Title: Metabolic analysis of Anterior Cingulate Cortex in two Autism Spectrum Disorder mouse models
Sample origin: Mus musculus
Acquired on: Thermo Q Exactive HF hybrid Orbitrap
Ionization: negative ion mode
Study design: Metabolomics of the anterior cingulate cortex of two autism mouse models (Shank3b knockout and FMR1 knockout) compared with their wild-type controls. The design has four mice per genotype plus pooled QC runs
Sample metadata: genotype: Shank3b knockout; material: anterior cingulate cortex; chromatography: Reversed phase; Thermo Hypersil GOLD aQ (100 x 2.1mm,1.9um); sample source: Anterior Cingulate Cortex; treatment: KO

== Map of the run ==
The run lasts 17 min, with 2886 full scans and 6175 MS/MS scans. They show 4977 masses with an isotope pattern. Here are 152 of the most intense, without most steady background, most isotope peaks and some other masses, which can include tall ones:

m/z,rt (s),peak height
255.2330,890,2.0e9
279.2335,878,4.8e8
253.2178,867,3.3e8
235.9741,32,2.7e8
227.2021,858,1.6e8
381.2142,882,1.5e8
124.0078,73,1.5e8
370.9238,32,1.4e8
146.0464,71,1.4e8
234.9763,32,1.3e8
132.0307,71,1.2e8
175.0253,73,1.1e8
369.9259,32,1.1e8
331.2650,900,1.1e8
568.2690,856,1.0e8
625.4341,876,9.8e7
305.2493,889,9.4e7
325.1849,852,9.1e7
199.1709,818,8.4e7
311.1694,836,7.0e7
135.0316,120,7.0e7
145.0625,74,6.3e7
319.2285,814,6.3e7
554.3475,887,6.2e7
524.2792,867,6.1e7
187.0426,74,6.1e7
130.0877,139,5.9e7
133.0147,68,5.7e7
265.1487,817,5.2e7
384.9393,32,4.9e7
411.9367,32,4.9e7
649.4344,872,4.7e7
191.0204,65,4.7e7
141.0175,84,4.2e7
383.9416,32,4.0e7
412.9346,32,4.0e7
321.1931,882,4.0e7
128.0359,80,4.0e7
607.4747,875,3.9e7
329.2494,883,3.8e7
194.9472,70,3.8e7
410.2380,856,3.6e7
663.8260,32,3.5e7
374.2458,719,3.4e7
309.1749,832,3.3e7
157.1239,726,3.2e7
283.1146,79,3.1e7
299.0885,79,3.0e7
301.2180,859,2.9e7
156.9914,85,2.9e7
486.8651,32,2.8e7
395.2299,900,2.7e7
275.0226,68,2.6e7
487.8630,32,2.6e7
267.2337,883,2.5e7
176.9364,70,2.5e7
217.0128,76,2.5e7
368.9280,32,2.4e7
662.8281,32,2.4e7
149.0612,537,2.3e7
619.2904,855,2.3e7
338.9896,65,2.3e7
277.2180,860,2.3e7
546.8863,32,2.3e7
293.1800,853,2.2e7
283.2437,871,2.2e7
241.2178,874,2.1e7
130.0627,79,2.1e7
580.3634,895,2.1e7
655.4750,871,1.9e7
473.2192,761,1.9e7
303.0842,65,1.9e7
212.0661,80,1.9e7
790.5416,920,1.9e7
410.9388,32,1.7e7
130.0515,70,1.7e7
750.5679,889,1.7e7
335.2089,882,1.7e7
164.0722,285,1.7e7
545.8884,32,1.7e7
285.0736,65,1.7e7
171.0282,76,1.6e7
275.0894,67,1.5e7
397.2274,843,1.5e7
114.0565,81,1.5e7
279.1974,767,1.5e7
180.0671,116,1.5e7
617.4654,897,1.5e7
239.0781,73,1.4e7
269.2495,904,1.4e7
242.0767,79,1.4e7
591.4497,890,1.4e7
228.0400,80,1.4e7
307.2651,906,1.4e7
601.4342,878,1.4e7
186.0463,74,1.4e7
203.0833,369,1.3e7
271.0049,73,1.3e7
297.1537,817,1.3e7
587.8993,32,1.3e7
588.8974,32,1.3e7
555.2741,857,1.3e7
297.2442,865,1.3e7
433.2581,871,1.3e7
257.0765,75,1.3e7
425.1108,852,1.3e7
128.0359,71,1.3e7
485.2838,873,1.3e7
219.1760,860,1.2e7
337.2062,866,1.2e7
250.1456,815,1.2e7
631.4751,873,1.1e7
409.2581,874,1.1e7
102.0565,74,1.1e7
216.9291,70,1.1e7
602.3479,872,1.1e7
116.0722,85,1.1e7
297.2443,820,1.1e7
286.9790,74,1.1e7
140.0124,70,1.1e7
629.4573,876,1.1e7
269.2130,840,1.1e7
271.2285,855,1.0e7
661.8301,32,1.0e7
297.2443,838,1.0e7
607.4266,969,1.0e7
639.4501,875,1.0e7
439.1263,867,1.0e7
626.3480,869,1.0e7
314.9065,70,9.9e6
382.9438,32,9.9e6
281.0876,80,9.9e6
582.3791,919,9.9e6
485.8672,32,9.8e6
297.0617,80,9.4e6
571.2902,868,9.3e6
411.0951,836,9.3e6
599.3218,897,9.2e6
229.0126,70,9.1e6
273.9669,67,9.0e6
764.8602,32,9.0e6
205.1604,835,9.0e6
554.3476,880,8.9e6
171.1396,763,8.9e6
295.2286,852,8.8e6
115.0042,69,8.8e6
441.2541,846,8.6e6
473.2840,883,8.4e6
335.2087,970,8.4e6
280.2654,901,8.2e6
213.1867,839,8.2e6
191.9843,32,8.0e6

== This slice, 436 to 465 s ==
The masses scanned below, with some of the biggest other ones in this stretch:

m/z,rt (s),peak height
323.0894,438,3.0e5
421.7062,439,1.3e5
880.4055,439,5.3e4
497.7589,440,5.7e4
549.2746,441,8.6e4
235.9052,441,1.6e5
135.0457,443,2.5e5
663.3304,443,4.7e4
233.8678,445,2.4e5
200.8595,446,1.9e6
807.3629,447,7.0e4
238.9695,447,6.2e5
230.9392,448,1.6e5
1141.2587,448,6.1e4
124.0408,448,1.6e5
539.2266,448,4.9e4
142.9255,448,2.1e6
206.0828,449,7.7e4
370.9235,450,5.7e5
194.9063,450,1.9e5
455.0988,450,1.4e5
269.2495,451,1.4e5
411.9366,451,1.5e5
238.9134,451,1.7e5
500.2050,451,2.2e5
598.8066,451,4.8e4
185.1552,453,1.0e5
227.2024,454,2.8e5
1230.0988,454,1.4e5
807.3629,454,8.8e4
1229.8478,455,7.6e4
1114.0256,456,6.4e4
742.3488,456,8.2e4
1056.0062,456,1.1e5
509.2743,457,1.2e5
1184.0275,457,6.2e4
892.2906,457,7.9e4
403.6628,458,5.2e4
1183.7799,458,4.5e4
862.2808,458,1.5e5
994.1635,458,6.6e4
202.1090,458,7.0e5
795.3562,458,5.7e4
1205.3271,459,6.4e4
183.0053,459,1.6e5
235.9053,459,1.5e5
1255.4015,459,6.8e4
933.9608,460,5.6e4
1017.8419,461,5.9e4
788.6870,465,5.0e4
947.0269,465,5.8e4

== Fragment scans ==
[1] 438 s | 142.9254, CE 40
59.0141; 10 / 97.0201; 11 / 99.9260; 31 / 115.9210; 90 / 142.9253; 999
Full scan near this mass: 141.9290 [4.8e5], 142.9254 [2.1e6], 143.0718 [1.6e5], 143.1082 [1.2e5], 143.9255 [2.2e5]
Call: Ion formula probably C3BrN2-. This scan alone may not settle the call.

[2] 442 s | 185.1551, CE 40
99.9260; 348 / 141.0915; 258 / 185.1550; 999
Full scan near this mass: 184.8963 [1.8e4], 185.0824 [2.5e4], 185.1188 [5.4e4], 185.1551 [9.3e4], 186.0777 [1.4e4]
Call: The ion is C11H21O2-. This scan alone may not settle the call. The spectrum may be mixed.

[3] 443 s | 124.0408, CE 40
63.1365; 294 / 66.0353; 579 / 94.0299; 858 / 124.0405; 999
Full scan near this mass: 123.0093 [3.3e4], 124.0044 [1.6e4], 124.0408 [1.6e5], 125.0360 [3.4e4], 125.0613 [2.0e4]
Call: C6H6NO2-; most likely C6H7NO2 as [M-H]-. No structure assigned. Likely class: Organooxygen compounds.
Peak assignments: 66.0353 = C4H4N- | 94.0299 = C5H4NO- | 124.0405 = C6H6NO2- precursor
Candidates for C6H7NO2 [M-H]-, with the chance of each: 5-(hydroxymethyl)-1H-pyrrole-2-carbaldehyde, O=Cc1ccc(CO)[nH]1, p=0.33 | 4-(hydroxymethyl)-1H-pyrrole-2-carbaldehyde, O=Cc1cc(CO)c[nH]1, p=0.11 | 3-(hydroxymethyl)-1H-pyrrole-2-carbaldehyde, O=Cc1[nH]ccc1CO, p=0.03 | none of these, p=0.53

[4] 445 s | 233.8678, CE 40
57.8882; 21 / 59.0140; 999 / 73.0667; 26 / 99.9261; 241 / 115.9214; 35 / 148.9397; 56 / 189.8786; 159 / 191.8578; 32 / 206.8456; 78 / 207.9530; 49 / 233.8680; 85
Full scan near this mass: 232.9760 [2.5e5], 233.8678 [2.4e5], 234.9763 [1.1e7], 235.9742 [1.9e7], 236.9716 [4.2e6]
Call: Likely inorganic or metal-containing ion.

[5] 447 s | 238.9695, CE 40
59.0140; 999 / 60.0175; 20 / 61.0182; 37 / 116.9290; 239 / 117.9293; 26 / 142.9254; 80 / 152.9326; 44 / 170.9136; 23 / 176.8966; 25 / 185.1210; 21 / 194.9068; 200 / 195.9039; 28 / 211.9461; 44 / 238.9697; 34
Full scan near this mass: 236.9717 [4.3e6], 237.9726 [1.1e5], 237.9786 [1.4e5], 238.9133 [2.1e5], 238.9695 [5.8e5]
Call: Ranked ion formulas (unconfirmed): C6H7O6S2-, score 0.34.

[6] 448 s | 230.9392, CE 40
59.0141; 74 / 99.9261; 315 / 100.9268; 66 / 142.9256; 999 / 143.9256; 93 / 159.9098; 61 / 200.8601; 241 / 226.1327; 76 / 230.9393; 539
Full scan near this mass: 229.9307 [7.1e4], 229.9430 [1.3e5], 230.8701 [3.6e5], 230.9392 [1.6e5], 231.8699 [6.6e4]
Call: Likely inorganic or metal-containing ion. The spectrum may be mixed.

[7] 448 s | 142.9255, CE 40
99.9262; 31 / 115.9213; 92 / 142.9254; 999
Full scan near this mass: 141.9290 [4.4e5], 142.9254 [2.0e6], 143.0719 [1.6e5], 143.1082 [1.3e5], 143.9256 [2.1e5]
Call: Ion formula probably C3BrN2-.

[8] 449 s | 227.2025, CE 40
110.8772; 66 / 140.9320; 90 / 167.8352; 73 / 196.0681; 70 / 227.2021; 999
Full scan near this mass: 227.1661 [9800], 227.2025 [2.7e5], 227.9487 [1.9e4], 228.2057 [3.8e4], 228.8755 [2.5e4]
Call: The ion is C14H27O2-.

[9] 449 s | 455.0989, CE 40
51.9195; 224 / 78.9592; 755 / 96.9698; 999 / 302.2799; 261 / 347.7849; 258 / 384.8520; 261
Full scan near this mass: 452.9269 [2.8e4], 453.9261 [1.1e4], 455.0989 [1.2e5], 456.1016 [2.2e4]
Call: Tentatively flavin mononucleotide, Cc1cc2nc3c(O)nc(=O)nc-3n(CC(O)C(O)C(O)COP(=O)(O)O)c2cc1C (C17H21N4O9P, [M-H]-). Likely class: Pteridines and derivatives.
Peak assignments: 78.9592 = O3P- | 96.9698 = H2O4P-
Candidates for C17H21N4O9P [M-H]-, with the chance of each: flavin mononucleotide, Cc1cc2nc3c(O)nc(=O)nc-3n(CC(O)C(O)C(O)COP(=O)(O)O)c2cc1C, p=0.62 | Cc1cc2nc3c(=O)[nH]c(=O)nc-3n(CC(O)C(OP(=O)(O)O)C(O)CO)c2cc1C, p=0.06 | Cc1cc2nc3c(=O)[nH]c(=O)nc-3n(CC(O)C(O)C(CO)OP(=O)(O)O)c2cc1C, p=0.05 | Cc1ccc2c(nc3c(=O)[nH]c(=O)nc-3n2CC(O)C(O)C(O)COP(=O)(O)O)c1C, p=0.05 | none of these, p=0.22

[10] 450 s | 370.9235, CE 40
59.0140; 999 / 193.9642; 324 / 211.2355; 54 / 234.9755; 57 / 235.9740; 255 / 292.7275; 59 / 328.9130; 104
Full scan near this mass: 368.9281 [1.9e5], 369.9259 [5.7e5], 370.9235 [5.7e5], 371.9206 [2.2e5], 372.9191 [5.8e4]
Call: Likely inorganic or metal-containing ion.

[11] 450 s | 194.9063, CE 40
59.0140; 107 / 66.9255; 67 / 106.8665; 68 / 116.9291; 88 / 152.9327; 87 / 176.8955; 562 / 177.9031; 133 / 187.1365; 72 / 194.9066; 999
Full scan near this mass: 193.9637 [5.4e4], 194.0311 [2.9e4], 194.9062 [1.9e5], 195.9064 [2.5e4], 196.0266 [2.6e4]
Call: Likely inorganic or metal-containing ion.

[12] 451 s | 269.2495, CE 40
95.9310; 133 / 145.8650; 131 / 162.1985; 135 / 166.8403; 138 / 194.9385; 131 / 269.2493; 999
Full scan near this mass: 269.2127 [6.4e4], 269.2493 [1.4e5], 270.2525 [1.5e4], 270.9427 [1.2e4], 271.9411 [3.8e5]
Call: The ion is C17H33O2-.

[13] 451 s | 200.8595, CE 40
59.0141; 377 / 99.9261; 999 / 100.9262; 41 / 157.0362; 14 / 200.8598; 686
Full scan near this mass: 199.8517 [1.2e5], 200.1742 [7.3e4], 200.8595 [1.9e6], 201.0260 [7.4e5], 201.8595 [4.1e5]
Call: Likely inorganic or metal-containing ion. This scan alone may not settle the call.

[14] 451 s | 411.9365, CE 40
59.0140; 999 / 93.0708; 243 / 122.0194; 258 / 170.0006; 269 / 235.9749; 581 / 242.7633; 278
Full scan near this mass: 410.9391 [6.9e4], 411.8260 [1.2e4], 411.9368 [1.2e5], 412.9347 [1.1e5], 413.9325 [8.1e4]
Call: Unknown.

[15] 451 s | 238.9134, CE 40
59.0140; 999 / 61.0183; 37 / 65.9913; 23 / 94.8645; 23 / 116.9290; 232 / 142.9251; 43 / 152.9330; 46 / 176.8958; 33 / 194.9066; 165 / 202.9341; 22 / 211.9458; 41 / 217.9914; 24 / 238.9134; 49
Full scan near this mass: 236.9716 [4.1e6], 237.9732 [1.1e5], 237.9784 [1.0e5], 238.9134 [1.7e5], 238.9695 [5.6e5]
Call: Likely inorganic or metal-containing ion. The spectrum may be mixed.

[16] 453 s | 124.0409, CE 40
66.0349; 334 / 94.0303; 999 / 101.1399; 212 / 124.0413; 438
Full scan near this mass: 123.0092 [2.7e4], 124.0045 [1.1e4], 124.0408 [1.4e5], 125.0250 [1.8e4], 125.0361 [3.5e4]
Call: C6H6NO2-; most likely C6H7NO2 as [M-H]-. No structure assigned. Likely class: Organooxygen compounds.
Peak assignments: 66.0349 = C4H4N- | 94.0303 = C5H4NO- | 124.0413 = C6H6NO2- precursor
Candidates for C6H7NO2 [M-H]-, with the chance of each: 5-(hydroxymethyl)-1H-pyrrole-2-carbaldehyde, O=Cc1ccc(CO)[nH]1, p=0.17 | 4-(hydroxymethyl)-1H-pyrrole-2-carbaldehyde, O=Cc1cc(CO)c[nH]1, p=0.16 | 3-(hydroxymethyl)-1H-pyrrole-2-carbaldehyde, O=Cc1[nH]ccc1CO, p=0.05 | 4-(hydroxymethyl)-1H-pyrrole-3-carbaldehyde, O=Cc1c[nH]cc1CO, p=0.03 | none of these, p=0.59

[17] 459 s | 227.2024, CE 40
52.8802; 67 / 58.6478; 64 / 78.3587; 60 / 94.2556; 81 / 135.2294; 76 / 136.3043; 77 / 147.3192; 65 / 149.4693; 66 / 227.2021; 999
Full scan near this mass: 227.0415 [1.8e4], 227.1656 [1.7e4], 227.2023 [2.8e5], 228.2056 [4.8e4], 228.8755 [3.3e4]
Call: Ion formula probably C14H27O2-. This scan alone may not settle the call.

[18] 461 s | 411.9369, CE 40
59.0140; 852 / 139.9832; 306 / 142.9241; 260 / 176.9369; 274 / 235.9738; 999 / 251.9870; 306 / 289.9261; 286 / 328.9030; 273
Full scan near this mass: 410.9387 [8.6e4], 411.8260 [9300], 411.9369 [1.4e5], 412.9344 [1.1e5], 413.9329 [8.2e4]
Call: Likely inorganic or metal-containing ion.

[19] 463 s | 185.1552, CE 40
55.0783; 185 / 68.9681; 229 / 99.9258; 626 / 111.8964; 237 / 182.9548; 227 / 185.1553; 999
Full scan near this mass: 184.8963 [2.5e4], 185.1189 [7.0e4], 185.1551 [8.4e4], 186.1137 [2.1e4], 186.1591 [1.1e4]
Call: The ion is C11H21O2-. The spectrum may be mixed.

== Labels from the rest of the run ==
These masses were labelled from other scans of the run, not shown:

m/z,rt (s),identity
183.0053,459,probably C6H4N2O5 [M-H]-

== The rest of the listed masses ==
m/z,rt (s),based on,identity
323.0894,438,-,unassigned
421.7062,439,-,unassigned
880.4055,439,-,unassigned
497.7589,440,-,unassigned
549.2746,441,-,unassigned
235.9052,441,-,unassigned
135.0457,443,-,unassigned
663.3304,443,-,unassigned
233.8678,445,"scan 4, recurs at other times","probably an inorganic or metal-containing ion (perhaps background, or a peak's tail)"
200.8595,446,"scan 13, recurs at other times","probably an inorganic or metal-containing ion (perhaps background, or a peak's tail)"
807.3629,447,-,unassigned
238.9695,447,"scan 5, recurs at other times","unassigned (perhaps background, or a peak's tail)"
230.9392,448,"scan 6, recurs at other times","probably an inorganic or metal-containing ion (perhaps background, or a peak's tail)"
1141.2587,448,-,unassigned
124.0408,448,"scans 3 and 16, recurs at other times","probably C6H7NO2 [M-H]- (perhaps background, or a peak's tail)"
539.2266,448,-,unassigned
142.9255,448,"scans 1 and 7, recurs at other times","tentatively C3BrN2- (perhaps background, or a peak's tail)"
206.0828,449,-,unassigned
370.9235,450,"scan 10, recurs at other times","probably an inorganic or metal-containing ion (perhaps background, or a peak's tail)"
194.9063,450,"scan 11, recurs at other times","probably an inorganic or metal-containing ion (perhaps background, or a peak's tail)"
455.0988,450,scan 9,"tentatively flavin mononucleotide, C17H21N4O9P [M-H]-"
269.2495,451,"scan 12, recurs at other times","probably C17H33O2- (perhaps background, or a peak's tail)"
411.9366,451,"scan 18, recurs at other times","probably an inorganic or metal-containing ion (perhaps background, or a peak's tail)"
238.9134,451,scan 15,probably an inorganic or metal-containing ion
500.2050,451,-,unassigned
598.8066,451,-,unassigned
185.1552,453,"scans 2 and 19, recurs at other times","probably C11H21O2- (the spectrum may be mixed) (perhaps background, or a peak's tail)"
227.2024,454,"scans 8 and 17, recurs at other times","probably C14H27O2- (perhaps background, or a peak's tail)"
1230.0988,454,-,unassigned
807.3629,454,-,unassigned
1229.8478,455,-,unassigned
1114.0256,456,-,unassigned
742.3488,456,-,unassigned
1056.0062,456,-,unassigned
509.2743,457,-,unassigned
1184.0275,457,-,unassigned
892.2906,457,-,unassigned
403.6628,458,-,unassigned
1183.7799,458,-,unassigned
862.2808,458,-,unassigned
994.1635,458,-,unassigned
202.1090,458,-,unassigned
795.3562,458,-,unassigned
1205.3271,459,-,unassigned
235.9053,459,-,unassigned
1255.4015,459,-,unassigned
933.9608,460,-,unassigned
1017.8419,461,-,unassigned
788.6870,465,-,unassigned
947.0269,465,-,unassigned